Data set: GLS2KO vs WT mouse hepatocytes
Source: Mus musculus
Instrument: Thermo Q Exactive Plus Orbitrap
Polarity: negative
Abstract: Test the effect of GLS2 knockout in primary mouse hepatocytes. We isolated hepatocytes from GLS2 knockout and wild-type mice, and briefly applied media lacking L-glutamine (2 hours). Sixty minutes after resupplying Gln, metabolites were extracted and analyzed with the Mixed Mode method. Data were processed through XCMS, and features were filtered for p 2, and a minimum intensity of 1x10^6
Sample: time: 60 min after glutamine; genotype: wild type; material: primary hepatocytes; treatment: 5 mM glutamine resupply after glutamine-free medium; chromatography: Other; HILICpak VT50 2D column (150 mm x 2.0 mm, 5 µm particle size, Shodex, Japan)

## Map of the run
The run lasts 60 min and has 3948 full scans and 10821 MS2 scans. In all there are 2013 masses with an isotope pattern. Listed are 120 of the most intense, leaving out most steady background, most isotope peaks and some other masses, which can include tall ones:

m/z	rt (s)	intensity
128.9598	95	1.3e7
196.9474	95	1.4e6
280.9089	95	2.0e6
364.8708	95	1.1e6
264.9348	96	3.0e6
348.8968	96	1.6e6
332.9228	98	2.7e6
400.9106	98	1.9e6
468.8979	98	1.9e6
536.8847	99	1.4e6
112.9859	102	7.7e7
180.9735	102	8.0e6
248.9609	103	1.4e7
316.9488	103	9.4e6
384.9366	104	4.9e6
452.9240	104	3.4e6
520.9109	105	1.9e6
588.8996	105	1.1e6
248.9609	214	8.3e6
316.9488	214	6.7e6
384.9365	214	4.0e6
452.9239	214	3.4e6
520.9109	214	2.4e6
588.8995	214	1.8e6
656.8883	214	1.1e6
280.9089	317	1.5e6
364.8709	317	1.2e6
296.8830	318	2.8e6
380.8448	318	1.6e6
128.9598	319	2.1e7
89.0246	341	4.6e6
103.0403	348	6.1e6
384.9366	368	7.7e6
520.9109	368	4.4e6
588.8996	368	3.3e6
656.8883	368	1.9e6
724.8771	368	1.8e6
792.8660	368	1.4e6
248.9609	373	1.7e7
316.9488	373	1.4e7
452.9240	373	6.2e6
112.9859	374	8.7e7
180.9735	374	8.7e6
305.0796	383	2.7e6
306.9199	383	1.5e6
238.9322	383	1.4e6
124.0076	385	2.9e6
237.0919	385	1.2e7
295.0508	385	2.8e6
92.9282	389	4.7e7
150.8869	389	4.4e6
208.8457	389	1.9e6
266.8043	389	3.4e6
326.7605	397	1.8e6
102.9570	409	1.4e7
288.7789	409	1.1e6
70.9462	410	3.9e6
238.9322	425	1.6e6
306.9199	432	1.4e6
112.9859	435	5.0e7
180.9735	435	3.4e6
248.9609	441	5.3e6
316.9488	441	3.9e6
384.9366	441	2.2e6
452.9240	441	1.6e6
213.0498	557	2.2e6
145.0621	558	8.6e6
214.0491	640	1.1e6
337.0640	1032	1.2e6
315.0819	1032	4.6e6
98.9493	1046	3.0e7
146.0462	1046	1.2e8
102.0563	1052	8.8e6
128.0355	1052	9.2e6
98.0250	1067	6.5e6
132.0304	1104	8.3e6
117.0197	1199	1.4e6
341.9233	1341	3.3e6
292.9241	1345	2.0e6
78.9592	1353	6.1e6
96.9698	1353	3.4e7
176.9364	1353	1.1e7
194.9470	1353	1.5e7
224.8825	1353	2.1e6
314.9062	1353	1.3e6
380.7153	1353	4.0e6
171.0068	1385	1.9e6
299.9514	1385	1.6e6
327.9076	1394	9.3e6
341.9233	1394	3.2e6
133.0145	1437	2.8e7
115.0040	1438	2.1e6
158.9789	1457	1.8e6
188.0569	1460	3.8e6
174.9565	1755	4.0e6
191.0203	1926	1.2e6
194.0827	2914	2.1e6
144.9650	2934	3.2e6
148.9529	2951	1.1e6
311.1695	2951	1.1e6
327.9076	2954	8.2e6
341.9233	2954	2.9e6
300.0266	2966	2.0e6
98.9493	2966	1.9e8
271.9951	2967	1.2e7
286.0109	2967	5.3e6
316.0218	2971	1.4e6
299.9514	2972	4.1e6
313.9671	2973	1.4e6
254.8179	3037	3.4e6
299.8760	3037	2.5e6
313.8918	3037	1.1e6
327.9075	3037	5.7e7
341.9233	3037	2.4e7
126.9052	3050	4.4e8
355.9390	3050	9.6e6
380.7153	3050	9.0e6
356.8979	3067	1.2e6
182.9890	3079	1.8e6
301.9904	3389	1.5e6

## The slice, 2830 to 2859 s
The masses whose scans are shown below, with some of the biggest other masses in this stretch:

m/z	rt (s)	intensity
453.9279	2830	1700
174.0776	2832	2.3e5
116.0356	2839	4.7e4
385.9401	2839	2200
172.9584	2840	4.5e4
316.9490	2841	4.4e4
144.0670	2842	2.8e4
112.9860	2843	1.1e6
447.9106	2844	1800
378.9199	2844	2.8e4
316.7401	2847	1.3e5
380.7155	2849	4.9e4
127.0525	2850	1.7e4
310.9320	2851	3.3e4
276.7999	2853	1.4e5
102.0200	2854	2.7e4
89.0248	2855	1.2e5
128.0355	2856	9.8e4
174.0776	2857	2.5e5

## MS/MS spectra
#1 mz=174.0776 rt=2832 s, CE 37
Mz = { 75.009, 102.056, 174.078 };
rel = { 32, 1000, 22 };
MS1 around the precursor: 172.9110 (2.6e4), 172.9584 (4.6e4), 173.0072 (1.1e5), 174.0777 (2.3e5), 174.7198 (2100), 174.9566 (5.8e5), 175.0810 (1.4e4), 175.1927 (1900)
C7H12NO4-; most likely C7H13NO4 as [M-H]-. No structure assigned. Class: Carboxylic acids and derivatives.
Annotated peaks: 174.078 C7H12NO4- precursor | 102.056 C4H8NO2- (C3H4O2 lost)

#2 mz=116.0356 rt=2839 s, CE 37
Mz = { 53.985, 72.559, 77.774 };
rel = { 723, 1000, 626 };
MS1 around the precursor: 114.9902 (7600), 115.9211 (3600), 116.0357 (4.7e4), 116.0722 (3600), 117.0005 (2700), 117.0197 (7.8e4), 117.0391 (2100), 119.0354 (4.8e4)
Best ion formula, uncertain: C4H6NO3-. This scan alone may not settle the call. Much of the strong signal is not assigned to this ion.

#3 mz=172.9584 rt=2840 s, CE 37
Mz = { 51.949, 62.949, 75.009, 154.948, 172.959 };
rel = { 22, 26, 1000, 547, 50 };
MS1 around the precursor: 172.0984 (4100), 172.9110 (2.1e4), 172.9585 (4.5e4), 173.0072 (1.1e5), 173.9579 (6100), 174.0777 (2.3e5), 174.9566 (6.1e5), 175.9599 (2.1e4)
Best ion formula, uncertain: C2H5O5S2-. The spectrum may be mixed.
Annotated peaks: 172.959 C2H5O5S2- precursor | 154.948 C2H3O4S2- (H2O lost) | 75.009 C2H3O3- (H2O2S2 lost)

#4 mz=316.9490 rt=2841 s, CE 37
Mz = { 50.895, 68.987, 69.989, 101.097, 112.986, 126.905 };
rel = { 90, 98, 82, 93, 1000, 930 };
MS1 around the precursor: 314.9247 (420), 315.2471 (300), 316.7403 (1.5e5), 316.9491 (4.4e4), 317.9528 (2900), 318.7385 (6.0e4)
Likely inorganic or metal-containing ion. The spectrum may be mixed.

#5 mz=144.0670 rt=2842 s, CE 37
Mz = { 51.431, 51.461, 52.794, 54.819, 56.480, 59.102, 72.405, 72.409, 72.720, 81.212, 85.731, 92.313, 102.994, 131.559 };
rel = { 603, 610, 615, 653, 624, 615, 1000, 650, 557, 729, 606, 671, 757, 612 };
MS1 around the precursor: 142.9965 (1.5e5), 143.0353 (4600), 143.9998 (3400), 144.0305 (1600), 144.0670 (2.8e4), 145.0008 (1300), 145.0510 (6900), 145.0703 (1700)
The ion is C6H10NO3-. This scan alone may not settle the call. Much of the strong signal is not assigned to this ion.

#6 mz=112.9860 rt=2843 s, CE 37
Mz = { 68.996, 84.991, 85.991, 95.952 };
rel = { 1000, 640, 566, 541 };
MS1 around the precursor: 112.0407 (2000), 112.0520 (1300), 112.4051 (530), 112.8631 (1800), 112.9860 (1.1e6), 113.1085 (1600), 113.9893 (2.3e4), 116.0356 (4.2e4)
C2F3O2-; most likely C2HF3O2 as [M-H]-. No structure assigned.
Annotated peaks: 84.991 CF3O- (CO lost) | 68.996 CF3- (CO2 lost)
Candidates for C2HF3O2 [M-H]-, with the chance of each: Trifluoroacetic acid, O=C(O)C(F)(F)F 0.41 | 2,2-difluoro-2-hydroxyacetyl fluoride, O=C(F)C(O)(F)F 0.15 | fluoro 2,2-difluoroacetate, O=C(OF)C(F)F 0.04 | not listed 0.40

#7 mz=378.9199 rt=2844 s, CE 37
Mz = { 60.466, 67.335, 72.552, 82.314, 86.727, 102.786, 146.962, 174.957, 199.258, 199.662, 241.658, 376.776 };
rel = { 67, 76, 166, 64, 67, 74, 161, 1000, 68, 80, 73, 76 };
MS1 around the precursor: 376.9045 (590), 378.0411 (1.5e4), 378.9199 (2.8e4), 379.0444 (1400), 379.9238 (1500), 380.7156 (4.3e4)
Likely inorganic or metal-containing ion. This scan alone may not settle the call.

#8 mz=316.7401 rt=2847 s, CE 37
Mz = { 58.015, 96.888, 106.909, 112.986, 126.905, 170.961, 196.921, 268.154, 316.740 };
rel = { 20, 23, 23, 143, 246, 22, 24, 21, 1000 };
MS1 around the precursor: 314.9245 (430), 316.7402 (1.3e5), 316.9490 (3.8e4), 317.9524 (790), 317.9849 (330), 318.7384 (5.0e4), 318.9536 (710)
Likely inorganic or metal-containing ion.

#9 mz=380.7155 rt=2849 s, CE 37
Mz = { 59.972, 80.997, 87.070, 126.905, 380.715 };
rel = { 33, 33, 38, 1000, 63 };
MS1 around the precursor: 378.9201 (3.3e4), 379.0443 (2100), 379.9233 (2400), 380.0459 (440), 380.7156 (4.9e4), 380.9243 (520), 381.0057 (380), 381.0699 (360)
Likely inorganic or metal-containing ion.

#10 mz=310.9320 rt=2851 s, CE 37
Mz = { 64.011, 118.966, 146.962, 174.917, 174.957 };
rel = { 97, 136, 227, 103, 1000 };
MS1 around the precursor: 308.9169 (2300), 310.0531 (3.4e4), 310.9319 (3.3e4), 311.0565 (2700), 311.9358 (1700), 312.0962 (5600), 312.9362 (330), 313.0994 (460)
Likely inorganic or metal-containing ion.

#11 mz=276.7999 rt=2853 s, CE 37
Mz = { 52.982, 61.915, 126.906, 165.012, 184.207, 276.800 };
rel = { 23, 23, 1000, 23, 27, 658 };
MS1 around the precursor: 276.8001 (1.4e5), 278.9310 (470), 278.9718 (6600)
Likely inorganic or metal-containing ion.

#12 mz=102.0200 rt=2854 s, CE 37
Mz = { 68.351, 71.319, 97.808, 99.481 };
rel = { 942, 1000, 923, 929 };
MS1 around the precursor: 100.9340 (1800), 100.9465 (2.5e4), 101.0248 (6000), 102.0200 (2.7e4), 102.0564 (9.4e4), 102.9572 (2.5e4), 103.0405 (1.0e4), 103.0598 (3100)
Best ion formula, uncertain: C3H4NO3-. This scan alone may not settle the call. Much of the strong signal is not assigned to this ion. The spectrum may be mixed.

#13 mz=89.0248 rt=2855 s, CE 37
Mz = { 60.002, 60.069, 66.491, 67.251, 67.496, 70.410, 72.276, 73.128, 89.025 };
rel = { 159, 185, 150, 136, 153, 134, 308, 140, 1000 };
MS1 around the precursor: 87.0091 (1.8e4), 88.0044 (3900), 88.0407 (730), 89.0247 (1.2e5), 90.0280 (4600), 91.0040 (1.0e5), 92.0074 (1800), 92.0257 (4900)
Best ion formula, uncertain: C3H5O3-. This scan alone may not settle the call. Much of the strong signal is not assigned to this ion.

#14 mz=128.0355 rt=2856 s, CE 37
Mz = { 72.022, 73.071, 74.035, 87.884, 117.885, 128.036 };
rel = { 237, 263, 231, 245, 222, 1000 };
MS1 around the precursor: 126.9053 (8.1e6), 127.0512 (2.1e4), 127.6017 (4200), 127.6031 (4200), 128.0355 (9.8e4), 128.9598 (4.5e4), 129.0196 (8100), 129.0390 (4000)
The ion is C5H6NO3-.

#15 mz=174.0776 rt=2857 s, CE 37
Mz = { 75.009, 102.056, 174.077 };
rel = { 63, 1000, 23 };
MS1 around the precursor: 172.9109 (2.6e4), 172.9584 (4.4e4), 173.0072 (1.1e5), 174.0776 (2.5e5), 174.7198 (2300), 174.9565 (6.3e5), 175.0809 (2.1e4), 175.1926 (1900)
C7H12NO4-; most likely C7H13NO4 as [M-H]-. No structure assigned. Class: Carboxylic acids and derivatives.
Annotated peaks: 174.077 C7H12NO4- precursor | 102.056 C4H8NO2- (C3H4O2 lost) | 75.009 C2H3O3- (C5H9NO lost)

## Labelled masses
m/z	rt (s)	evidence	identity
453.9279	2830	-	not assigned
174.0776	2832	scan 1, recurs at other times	probably C7H13NO4 [M-H]- (perhaps background, or a peak's tail)
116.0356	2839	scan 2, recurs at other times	tentatively C4H6NO3- (the spectrum may be mixed) (perhaps background, or a peak's tail)
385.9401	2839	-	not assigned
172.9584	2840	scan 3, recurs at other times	tentatively C2H5O5S2- (the spectrum may be mixed) (perhaps background, or a peak's tail)
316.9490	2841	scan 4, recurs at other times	probably an inorganic or metal-containing ion (perhaps background, or a peak's tail)
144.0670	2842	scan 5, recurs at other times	probably C6H10NO3- (the spectrum may be mixed) (perhaps background, or a peak's tail)
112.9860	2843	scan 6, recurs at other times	probably C2HF3O2 [M-H]- (perhaps background, or a peak's tail)
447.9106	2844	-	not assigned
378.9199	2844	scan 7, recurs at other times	probably an inorganic or metal-containing ion (perhaps background, or a peak's tail)
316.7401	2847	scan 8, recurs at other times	probably an inorganic or metal-containing ion (perhaps background, or a peak's tail)
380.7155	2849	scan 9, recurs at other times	probably an inorganic or metal-containing ion (perhaps background, or a peak's tail)
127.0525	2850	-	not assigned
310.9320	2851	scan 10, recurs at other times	probably an inorganic or metal-containing ion (perhaps background, or a peak's tail)
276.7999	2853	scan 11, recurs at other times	probably an inorganic or metal-containing ion (perhaps background, or a peak's tail)
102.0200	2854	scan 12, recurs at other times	tentatively C3H4NO3- (the spectrum may be mixed) (perhaps background, or a peak's tail)
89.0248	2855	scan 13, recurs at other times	tentatively C3H5O3- (the spectrum may be mixed) (perhaps background, or a peak's tail)
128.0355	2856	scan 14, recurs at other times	probably C5H6NO3- (perhaps background, or a peak's tail)
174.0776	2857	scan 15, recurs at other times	probably C7H13NO4 [M-H]- (perhaps background, or a peak's tail)